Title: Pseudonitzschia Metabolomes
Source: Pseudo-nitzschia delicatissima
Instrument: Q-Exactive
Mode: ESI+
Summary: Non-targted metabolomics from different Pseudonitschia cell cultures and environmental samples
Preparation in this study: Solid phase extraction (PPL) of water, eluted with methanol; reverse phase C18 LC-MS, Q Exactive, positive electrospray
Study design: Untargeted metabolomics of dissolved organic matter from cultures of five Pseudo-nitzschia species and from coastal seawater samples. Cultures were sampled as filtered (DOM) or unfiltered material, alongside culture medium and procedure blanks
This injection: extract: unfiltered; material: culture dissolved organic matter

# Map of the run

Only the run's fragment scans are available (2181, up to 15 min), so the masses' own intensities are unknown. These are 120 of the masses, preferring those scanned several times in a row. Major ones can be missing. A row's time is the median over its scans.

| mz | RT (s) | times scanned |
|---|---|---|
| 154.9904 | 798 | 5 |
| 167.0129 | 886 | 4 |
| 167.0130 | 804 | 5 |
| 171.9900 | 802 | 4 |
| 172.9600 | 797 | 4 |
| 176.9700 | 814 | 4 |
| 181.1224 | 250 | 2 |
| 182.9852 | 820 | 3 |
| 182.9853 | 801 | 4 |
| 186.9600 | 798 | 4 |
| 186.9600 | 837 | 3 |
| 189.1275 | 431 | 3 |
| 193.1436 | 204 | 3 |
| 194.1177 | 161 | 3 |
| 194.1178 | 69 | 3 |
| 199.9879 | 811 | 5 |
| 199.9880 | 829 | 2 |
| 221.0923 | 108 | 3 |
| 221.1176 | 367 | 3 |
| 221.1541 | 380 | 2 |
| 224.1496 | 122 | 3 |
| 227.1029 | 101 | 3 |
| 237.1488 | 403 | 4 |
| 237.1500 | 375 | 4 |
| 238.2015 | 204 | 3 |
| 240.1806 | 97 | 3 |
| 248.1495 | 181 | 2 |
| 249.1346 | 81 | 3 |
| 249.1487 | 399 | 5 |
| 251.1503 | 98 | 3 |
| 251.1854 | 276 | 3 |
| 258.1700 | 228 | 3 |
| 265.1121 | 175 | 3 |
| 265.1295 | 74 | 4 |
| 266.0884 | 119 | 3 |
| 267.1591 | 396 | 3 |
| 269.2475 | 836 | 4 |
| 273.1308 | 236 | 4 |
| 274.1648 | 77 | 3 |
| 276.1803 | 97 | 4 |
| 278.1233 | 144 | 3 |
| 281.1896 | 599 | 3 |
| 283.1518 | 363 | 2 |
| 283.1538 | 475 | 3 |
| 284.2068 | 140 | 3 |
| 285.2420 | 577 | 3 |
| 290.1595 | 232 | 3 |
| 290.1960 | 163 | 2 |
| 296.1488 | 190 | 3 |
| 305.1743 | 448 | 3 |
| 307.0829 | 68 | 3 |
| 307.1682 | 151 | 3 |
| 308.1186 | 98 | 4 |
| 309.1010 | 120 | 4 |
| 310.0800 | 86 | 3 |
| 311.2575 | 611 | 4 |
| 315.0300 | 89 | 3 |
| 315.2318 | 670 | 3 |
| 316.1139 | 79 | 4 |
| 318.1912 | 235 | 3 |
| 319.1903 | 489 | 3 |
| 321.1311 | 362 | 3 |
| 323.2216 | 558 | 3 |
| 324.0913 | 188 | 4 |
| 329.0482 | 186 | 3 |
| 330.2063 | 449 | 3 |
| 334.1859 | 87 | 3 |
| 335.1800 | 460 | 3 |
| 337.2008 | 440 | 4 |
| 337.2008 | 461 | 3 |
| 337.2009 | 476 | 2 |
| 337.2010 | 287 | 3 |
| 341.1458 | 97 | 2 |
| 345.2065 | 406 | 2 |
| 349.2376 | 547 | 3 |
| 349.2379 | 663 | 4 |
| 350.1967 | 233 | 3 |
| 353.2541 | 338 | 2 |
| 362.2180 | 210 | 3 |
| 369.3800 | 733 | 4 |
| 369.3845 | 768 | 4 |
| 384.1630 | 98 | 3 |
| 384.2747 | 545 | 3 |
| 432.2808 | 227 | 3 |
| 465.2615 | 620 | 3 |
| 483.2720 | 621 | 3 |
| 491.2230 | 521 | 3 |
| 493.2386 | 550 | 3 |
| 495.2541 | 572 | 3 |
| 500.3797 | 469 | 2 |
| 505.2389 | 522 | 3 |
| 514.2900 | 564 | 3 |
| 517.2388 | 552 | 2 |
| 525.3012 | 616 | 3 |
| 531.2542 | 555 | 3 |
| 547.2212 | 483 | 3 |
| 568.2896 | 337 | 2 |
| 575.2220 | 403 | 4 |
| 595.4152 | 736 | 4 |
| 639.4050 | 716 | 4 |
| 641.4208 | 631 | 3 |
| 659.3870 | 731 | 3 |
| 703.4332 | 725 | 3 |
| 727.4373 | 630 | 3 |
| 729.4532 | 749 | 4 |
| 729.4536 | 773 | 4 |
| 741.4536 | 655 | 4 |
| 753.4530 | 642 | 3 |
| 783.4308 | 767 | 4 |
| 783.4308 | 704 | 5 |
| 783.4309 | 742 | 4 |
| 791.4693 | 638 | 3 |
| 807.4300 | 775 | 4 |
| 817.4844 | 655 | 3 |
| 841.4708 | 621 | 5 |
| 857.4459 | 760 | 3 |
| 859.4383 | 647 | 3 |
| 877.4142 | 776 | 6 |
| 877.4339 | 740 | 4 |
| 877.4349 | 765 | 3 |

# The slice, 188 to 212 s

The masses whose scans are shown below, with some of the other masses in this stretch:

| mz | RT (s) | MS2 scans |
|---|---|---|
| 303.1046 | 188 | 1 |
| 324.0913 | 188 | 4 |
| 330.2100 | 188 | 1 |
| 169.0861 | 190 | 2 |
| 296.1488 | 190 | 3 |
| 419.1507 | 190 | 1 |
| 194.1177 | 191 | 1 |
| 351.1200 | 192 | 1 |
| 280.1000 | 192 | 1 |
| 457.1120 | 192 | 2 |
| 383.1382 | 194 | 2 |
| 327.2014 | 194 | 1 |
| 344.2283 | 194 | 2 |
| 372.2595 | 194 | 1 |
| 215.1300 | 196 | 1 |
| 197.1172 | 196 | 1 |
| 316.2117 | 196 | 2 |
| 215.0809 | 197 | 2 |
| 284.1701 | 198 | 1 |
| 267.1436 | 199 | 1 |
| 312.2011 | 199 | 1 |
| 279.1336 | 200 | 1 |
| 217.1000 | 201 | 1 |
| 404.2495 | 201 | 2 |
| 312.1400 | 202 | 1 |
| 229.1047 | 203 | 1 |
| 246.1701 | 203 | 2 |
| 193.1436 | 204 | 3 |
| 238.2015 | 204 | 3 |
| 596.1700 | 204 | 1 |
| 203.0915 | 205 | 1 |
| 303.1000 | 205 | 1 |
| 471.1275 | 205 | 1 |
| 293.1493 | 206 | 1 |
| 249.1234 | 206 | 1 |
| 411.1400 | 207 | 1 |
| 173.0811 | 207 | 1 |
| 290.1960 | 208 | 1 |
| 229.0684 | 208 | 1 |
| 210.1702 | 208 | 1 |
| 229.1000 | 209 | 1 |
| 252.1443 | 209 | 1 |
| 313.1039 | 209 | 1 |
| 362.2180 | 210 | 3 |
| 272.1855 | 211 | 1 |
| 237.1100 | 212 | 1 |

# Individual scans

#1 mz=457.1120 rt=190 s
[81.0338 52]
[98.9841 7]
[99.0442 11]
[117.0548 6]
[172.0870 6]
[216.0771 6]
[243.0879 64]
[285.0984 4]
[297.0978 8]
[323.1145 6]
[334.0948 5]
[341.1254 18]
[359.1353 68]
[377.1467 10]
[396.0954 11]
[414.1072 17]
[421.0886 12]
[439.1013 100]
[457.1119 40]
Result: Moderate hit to flavin mononucleotide, n1(CC(O)C(O)C(O)COP(=O)(O)O)c2nc(=O)[nH]c(=O)c-2nc2cc(C)c(C)cc21; C17H21N4O9P as [M+H]+. The formula is firmer than the structure. Compound class: Nucleosides, nucleotides, and analogues / Flavin nucleotides.
Peak assignments:
457.1119: precursor
439.1013: C17H20N4O8P+ (H2O lost)
414.1072: C16H21N3O8P+ (HNCO lost)
396.0954: C16H19N3O7P+ (CH3NO2 lost)
377.1467: C17H21N4O6+ (HPO3 lost)
359.1353: C17H19N4O5+ (H3PO4 lost)
341.1254: C15H22N2O5P+ (C2N2O4 lost)
285.0984: C14H13N4O3+ (C3H9O6P lost)
243.0879: C12H11N4O2+
216.0771: C11H10N3O2+
172.0870: C10H10N3+
117.0548: C5H9O3+
99.0442: C5H7O2+
98.9841: H4O4P+
81.0338: C5H5O+

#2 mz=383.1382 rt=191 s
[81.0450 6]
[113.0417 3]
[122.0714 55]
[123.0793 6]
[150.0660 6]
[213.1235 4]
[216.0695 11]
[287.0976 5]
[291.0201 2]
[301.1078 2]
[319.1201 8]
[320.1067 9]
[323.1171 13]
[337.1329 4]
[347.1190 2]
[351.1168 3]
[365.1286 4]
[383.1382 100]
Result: Ion C16H23N4O5S+, likely [M+H]+ of C16H22N4O5S; structure open. Estimated probability 0.77.
Peak assignments:
383.1382: precursor
365.1286: C16H21N4O4S+ (H2O lost)
337.1329: C15H21N4O3S+ (CH2O2 lost)
323.1171: C14H19N4O3S+ (C2H4O2 lost)
320.1067: C15H18N3O3S+ (CH5NO2 lost)
319.1201: C12H21N3O5S+•
216.0695: C9H14NO3S+ (C7H9N3O2 lost)
213.1235: C10H17N2O3+ (C6H6N2O2S lost)
150.0660: C7H8N3O+
123.0793: C6H9N3+•
122.0714: C6H8N3+
113.0417: C6H9S+
81.0450: C4H5N2+

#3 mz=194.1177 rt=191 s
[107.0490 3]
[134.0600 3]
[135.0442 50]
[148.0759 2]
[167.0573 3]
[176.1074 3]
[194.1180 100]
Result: The ion is C11H16NO2+. Estimated probability 1.00.
Peak assignments:
194.1180: precursor
176.1074: C11H14NO+ (H2O lost)
148.0759: C9H10NO+ (C2H6O lost)
135.0442: C8H7O2+ (C3H9N lost)
134.0600: C8H8NO+ (C3H8O lost)
107.0490: C7H7O+ (C4H9NO lost)

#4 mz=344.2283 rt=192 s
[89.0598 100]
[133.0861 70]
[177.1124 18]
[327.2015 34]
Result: [M+NH4]+ of C14H30O8: heptaethylene glycol, OCCOCCOCCOCCOCCOCCOCCO. Estimated probability 0.96. Class: Organooxygen compounds.
Peak assignments:
327.2015: C14H31O8+ (NH3 lost)
177.1124: C8H17O4+
133.0861: C6H13O3+
89.0598: C4H9O2+
Possible structures for C14H30O8 [M+NH4]+ (probability):
96% heptaethylene glycol, OCCOCCOCCOCCOCCOCCOCCO
4% other

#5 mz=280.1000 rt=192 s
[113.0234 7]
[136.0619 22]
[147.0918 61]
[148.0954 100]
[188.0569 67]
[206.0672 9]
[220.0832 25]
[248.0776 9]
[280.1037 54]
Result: Low-mass fragments fit 136.0619 C5H6N5+, 113.0234 C5H5O3+. No formula scored well. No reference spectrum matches.

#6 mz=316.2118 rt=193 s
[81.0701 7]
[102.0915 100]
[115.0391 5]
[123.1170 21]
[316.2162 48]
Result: Ion C16H30NO5+, likely [M+H]+ of C16H29NO5; structure open. Estimated probability 0.91. Class: Fatty Acyls.
Peak assignments:
123.1170: C9H15+ (C7H15NO5 lost)
115.0391: C5H7O3+
102.0915: C5H12NO+
81.0701: C6H9+
Possible structures for C16H29NO5 [M+H]+ (probability):
11% COC(=O)CCC(=O)OCCN1C(C)(C)CC(O)CC1(C)C
3% CC1(C)CC(OC(=O)CCCC(=O)O)CC(C)(C)N1CCO (in silico)
3% COC(=O)CCC(=O)OC1CC(C)(C)N(CCO)C(C)(C)C1 (in silico)
83% other

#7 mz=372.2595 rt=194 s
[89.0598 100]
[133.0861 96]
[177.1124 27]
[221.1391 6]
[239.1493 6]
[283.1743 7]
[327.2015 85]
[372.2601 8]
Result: Ion C16H38NO8+, likely [M+NH4]+ of C16H34O8; structure open. Estimated probability 0.96. Class: Organooxygen compounds.
Peak assignments:
372.2601: precursor
327.2015: C14H31O8+ (C2H7N lost)
239.1493: C10H23O6+ (C6H15NO2 lost)
177.1124: C8H17O4+
133.0861: C6H13O3+
89.0598: C4H9O2+
Possible structures for C16H34O8 [M+NH4]+ (probability):
20% CCOCCOCCOCCOCCOCCOCCOCCO
80% other

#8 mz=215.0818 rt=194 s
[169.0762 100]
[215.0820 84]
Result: Ion C12H11N2O2+, likely [M+H]+ of C12H10N2O2; structure open. Estimated probability 0.89.
Peak assignments:
215.0820: precursor
169.0762: C11H9N2+ (CH2O2 lost)
Possible structures for C12H10N2O2 [M+H]+ (probability):
46% 4,9-dihydro-3H-pyrido[3,4-b]indole-3-carboxylic acid, O=C(O)C1Cc2c([nH]c3ccccc23)C=N1
4% 2,3-dihydro-1H-perimidine-2-carboxylic acid, O=C(O)C1Nc2cccc3cccc(c23)N1
50% other

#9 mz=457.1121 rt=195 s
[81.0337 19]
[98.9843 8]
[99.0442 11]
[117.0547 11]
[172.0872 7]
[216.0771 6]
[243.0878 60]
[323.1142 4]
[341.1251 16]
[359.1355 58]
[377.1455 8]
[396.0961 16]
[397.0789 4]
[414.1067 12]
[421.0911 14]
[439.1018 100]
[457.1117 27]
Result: [M+H]+, C17H21N4O9P, Cc1cc2nc3c(=O)[nH]c(=O)nc-3n(CC(O)C(O)C(O)COP(=O)(O)O)c2cc1C, flavin mononucleotide [level 2] No standard was run, so an isomer is possible. Compound class: Nucleosides, nucleotides, and analogues / Flavin nucleotides.
Peak assignments:
457.1117: precursor
439.1018: C17H20N4O8P+ (H2O lost)
421.0911: C17H18N4O7P+ (2 H2O lost)
414.1067: C16H21N3O8P+ (HNCO lost)
396.0961: C16H19N3O7P+ (CH3NO2 lost)
377.1455: C17H21N4O6+ (HPO3 lost)
359.1355: C17H19N4O5+ (H3PO4 lost)
243.0878: C12H11N4O2+
216.0771: C11H10N3O2+
172.0872: C10H10N3+
117.0547: C5H9O3+
99.0442: C5H7O2+
98.9843: H4O4P+
81.0337: C5H5O+

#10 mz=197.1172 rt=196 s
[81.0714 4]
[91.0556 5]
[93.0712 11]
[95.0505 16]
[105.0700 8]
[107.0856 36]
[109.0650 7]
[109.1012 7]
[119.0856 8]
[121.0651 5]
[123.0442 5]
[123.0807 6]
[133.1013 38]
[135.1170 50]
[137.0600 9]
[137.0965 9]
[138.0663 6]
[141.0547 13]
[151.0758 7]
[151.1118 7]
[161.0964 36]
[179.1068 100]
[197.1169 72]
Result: [M+H]+ of Loliolide (C11H16O3); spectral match. C1(O)CC(C)(C)C2=CC(=O)OC2(C)C1. Belongs to Benzofurans.
Peak assignments:
197.1169: precursor
179.1068: C11H15O2+ (H2O lost)
161.0964: C11H13O+ (2 H2O lost)
151.1118: C10H15O+ (CH2O2 lost)
151.0758: C9H11O2+ (C2H6O lost)
137.0965: C9H13O+ (C2H4O2 lost)
137.0600: C8H9O2+ (C3H8O lost)
135.1170: C10H15+ (CH2O3 lost)
133.1013: C10H13+ (CH2O2 + H2O lost)
123.0807: C8H11O+ (C3H6O2 lost)
123.0442: C7H7O2+ (C4H10O lost)
121.0651: C8H9O+ (C3H8O2 lost)
119.0856: C9H11+ (C2H6O3 lost)
109.1012: C8H13+ (C3H4O3 lost)
109.0650: C7H9O+ (C4H8O2 lost)
107.0856: C8H11+ (C3H6O3 lost)
105.0700: C8H9+ (C3H8O3 lost)

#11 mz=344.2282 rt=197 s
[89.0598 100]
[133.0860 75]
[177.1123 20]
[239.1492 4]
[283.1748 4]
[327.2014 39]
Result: [M+NH4]+ of C14H30O8: heptaethylene glycol, OCCOCCOCCOCCOCCOCCOCCO. Estimated probability 0.96. Class: Organooxygen compounds.
Peak assignments:
327.2014: C14H31O8+ (NH3 lost)
283.1748: C12H27O7+ (C2H7NO lost)
239.1492: C10H23O6+ (C4H11NO2 lost)
177.1123: C8H17O4+
133.0860: C6H13O3+
89.0598: C4H9O2+
Possible structures for C14H30O8 [M+NH4]+ (probability):
96% heptaethylene glycol, OCCOCCOCCOCCOCCOCCOCCO
4% other

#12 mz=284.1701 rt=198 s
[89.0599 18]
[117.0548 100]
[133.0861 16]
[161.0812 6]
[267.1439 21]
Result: [M+NH4]+ of C11H22O7; best candidate, uncertain: COC(=O)COCCOCCOCCOCCO. Estimated probability 0.69. Class: Carboxylic acids and derivatives.
Peak assignments:
267.1439: C11H23O7+ (NH3 lost)
133.0861: C6H13O3+ (C5H13NO4 lost)
117.0548: C5H9O3+
89.0599: C4H9O2+ (C7H17NO5 lost)
Possible structures for C11H22O7 [M+NH4]+ (probability):
69% COC(=O)COCCOCCOCCOCCO
31% other

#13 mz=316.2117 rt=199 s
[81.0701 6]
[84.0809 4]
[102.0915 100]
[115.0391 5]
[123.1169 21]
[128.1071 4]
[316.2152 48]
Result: Ion C16H30NO5+, likely [M+H]+ of C16H29NO5; structure open. Estimated probability 0.91. Class: Fatty Acyls.
Peak assignments:
316.2152: precursor
128.1071: C7H14NO+ (C9H16O4 lost)
123.1169: C9H15+ (C7H15NO5 lost)
115.0391: C5H7O3+
102.0915: C5H12NO+
84.0809: C5H10N+
81.0701: C6H9+
Possible structures for C16H29NO5 [M+H]+ (probability):
11% COC(=O)CCC(=O)OCCN1C(C)(C)CC(O)CC1(C)C
3% CC1(C)CC(OC(=O)CCCC(=O)O)CC(C)(C)N1CCO (in silico)
3% COC(=O)CCC(=O)OC1CC(C)(C)N(CCO)C(C)(C)C1 (in silico)
83% other

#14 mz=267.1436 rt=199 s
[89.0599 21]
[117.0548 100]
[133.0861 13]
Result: Elutes with scan 12, and the two masses fit one molecule, C11H22O7, as [M+NH4]+ there and [M+H]+ here. The ion is then C11H23O7+.
Peak assignments:
133.0861: C6H13O3+ (C5H10O4 lost)
117.0548: C5H9O3+ (C6H14O4 lost)
89.0599: C4H9O2+ (C7H14O5 lost)
Possible structures for C11H22O7 [M+H]+ (probability):
37% COC(=O)COCCOCCOCCOCCO
63% other

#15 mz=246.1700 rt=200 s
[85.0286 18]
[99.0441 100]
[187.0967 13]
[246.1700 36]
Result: The ion is C12H24NO4+. Estimated probability 1.00. Class: Fatty Acyls.
Peak assignments:
246.1700: precursor
187.0967: C9H15O4+ (C3H9N lost)
99.0441: C5H7O2+ (C7H17NO2 lost)
85.0286: C4H5O2+ (C8H19NO2 lost)

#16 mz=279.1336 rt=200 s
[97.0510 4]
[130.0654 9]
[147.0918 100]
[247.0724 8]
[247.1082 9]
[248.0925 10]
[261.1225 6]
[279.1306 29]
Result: Likely alpha-ribazole, Cc1cc2ncn(C3OC(CO)C(O)C3O)c2cc1C (C14H18N2O4, [M+H]+). Estimated probability 0.77. Class: Nucleoside and nucleotide analogues.
Peak assignments:
248.0925: C13H14NO4+ (CH5N lost)
247.1082: C13H15N2O3+ (CH4O lost)
147.0918: C9H11N2+ (C5H8O4 lost)
130.0654: C9H8N+ (C5H11NO4 lost)
Possible structures for C14H18N2O4 [M+H]+ (probability):
77% alpha-ribazole, Cc1cc2ncn(C3OC(CO)C(O)C3O)c2cc1C
23% other

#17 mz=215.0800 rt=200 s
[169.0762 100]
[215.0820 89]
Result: Ion C12H11N2O2+, likely [M+H]+ of C12H10N2O2; structure open. Estimated probability 0.83.
Peak assignments:
215.0820: precursor
169.0762: C11H9N2+ (CH2O2 lost)

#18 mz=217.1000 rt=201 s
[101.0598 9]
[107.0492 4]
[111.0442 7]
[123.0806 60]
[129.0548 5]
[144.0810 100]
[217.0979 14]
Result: Ion formula probably C12H13N2O2+. Estimated probability 0.85.
Peak assignments:
217.0979: precursor
144.0810: C10H10N+ (C2H3NO2 lost)
123.0806: C8H11O+ (C4H2N2O lost)
111.0442: C6H7O2+ (C6H6N2 lost)
107.0492: C7H7O+ (C5H6N2O lost)
101.0598: C5H9O2+ (C7H4N2 lost)

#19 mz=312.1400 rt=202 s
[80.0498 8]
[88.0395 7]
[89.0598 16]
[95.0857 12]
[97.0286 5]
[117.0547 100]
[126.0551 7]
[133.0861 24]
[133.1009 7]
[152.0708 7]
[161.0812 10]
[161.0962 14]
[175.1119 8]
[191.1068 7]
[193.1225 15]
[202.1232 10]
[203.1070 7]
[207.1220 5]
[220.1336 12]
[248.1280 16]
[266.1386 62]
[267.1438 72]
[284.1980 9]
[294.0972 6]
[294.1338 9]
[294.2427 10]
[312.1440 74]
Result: Low-mass fragments fit 133.1009 C10H13+, 133.0861 C6H13O3+, 126.0551 C6H8NO2+, 117.0547 C5H9O3+, 97.0286 C5H5O2+, 95.0857 C7H11+, 89.0598 C4H9O2+, 88.0395 C3H6NO2+, 80.0498 C5H6N+. No formula scored well. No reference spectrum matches.

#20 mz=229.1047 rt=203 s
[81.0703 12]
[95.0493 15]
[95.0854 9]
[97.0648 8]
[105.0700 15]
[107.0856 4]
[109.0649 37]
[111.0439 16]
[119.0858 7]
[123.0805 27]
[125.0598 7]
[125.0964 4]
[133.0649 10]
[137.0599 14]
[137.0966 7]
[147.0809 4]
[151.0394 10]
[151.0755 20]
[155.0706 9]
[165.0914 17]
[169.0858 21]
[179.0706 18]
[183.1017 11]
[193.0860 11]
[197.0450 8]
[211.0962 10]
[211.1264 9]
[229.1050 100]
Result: Ion C9H18NaO5+, likely [M+Na]+ of C9H18O5; structure open. A better scan would help confirm this. Estimated probability 0.72.
Peak assignments:
229.1050: precursor
169.0858: C9H13O3+
155.0706: C8H11O3+
151.0755: C9H11O2+
137.0966: C9H13O+
137.0599: C8H9O2+
133.0649: C9H9O+
125.0964: C8H13O+
125.0598: C7H9O2+
123.0805: C8H11O+
119.0858: C9H11+
111.0439: C6H7O2+
109.0649: C7H9O+
107.0856: C8H11+
105.0700: C8H9+
97.0648: C6H9O+
95.0854: C7H11+
95.0493: C6H7O+
81.0703: C6H9+

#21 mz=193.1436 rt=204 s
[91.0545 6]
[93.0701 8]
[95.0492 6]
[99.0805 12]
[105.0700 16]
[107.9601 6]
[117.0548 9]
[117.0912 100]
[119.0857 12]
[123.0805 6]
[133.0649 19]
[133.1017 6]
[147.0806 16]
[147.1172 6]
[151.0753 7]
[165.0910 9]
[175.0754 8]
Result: Ion C9H21O4+, likely [M+H]+ of C9H20O4; structure open. Estimated probability 0.88.
Peak assignments:
123.0805: C8H11O+
117.0912: C6H13O2+ (C3H8O2 lost)
105.0700: C8H9+
99.0805: C6H11O+
95.0492: C6H7O+
93.0701: C7H9+
91.0545: C7H7+

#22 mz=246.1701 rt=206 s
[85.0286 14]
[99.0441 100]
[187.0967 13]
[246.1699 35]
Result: The ion is C12H24NO4+. Estimated probability 1.00. Class: Fatty Acyls.
Peak assignments:
246.1699: precursor
187.0967: C9H15O4+ (C3H9N lost)
99.0441: C5H7O2+ (C7H17NO2 lost)
85.0286: C4H5O2+ (C8H19NO2 lost)

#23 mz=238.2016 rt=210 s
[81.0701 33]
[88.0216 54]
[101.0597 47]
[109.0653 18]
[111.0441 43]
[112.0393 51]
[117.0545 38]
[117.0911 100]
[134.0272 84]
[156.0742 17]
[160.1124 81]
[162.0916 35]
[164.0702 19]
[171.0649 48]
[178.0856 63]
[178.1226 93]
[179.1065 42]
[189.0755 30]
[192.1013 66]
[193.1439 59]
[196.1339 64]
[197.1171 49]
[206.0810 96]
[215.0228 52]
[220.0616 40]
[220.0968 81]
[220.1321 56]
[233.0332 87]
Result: Ion formula probably C11H28NO4+. A better scan would help confirm this.

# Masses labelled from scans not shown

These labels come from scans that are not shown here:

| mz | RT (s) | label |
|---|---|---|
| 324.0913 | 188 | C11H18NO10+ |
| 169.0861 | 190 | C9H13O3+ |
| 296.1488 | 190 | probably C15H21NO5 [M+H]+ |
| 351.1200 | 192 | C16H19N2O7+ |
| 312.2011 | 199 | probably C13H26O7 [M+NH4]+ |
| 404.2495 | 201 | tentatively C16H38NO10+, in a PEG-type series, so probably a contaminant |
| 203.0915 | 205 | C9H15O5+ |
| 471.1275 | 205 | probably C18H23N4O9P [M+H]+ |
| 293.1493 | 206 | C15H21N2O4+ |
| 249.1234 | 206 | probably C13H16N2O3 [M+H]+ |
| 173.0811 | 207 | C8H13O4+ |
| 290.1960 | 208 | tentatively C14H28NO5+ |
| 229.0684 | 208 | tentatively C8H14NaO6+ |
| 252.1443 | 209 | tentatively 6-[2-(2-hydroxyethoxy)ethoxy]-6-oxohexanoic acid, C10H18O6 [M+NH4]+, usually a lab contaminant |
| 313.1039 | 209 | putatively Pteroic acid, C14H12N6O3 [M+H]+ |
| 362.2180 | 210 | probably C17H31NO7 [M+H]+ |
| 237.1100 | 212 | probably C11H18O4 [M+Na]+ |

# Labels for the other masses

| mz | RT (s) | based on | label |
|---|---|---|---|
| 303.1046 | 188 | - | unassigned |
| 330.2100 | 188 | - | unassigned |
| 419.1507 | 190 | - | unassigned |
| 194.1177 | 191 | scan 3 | C11H16NO2+ |
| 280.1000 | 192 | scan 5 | unassigned |
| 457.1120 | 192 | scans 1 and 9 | putatively flavin mononucleotide, C17H21N4O9P [M+H]+ |
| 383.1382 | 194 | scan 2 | probably C16H22N4O5S [M+H]+ |
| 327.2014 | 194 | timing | probably [M+H]+ of the molecule that gives 344.2283 (heptaethylene glycol), usually a lab contaminant |
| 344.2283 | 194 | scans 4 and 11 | heptaethylene glycol, C14H30O8 [M+NH4]+, usually a lab contaminant |
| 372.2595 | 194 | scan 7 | probably C16H34O8 [M+NH4]+, in a PEG-type series, so probably a contaminant |
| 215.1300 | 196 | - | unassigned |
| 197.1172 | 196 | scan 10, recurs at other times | putatively Loliolide, C11H16O3 [M+H]+ (perhaps background, or a peak's tail) |
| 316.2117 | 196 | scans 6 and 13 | probably C16H29NO5 [M+H]+ |
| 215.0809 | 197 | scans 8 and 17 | probably C12H10N2O2 [M+H]+ |
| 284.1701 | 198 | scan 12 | tentatively COC(=O)COCCOCCOCCOCCO, C11H22O7 [M+NH4]+, usually a lab contaminant |
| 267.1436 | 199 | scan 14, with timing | probably [M+H]+ of the molecule that gives 284.1701 (tentatively COC(=O)COCCOCCOCCOCCO), usually a lab contaminant |
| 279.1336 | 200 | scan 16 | likely alpha-ribazole, C14H18N2O4 [M+H]+ |
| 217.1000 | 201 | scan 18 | tentatively C12H13N2O2+ |
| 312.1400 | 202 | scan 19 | unassigned |
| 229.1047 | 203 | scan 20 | probably C9H18O5 [M+Na]+ |
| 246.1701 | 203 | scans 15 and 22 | C12H24NO4+ |
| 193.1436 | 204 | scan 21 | probably C9H20O4 [M+H]+ |
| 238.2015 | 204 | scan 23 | tentatively C11H28NO4+ |
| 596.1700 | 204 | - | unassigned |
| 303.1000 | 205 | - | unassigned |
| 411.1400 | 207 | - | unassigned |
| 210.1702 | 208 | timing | probably [M+NH4]+ of the molecule that gives 193.1436 (C9H20O4) |
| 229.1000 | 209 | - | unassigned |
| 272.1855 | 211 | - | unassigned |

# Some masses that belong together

- At 194 s, 2 masses probably come from one molecule, heptaethylene glycol (C14H30O8), usually a lab contaminant: 344.2283 [M+NH4]+ and 327.2014 [M+H]+.
- At 198 s, 2 masses probably come from one molecule, tentatively COC(=O)COCCOCCOCCOCCO (C11H22O7), usually a lab contaminant: 284.1701 [M+NH4]+ and 267.1436 [M+H]+.
- At 204 s, 2 masses probably come from one molecule, C9H20O4: 193.1436 [M+H]+ and 210.1702 [M+NH4]+.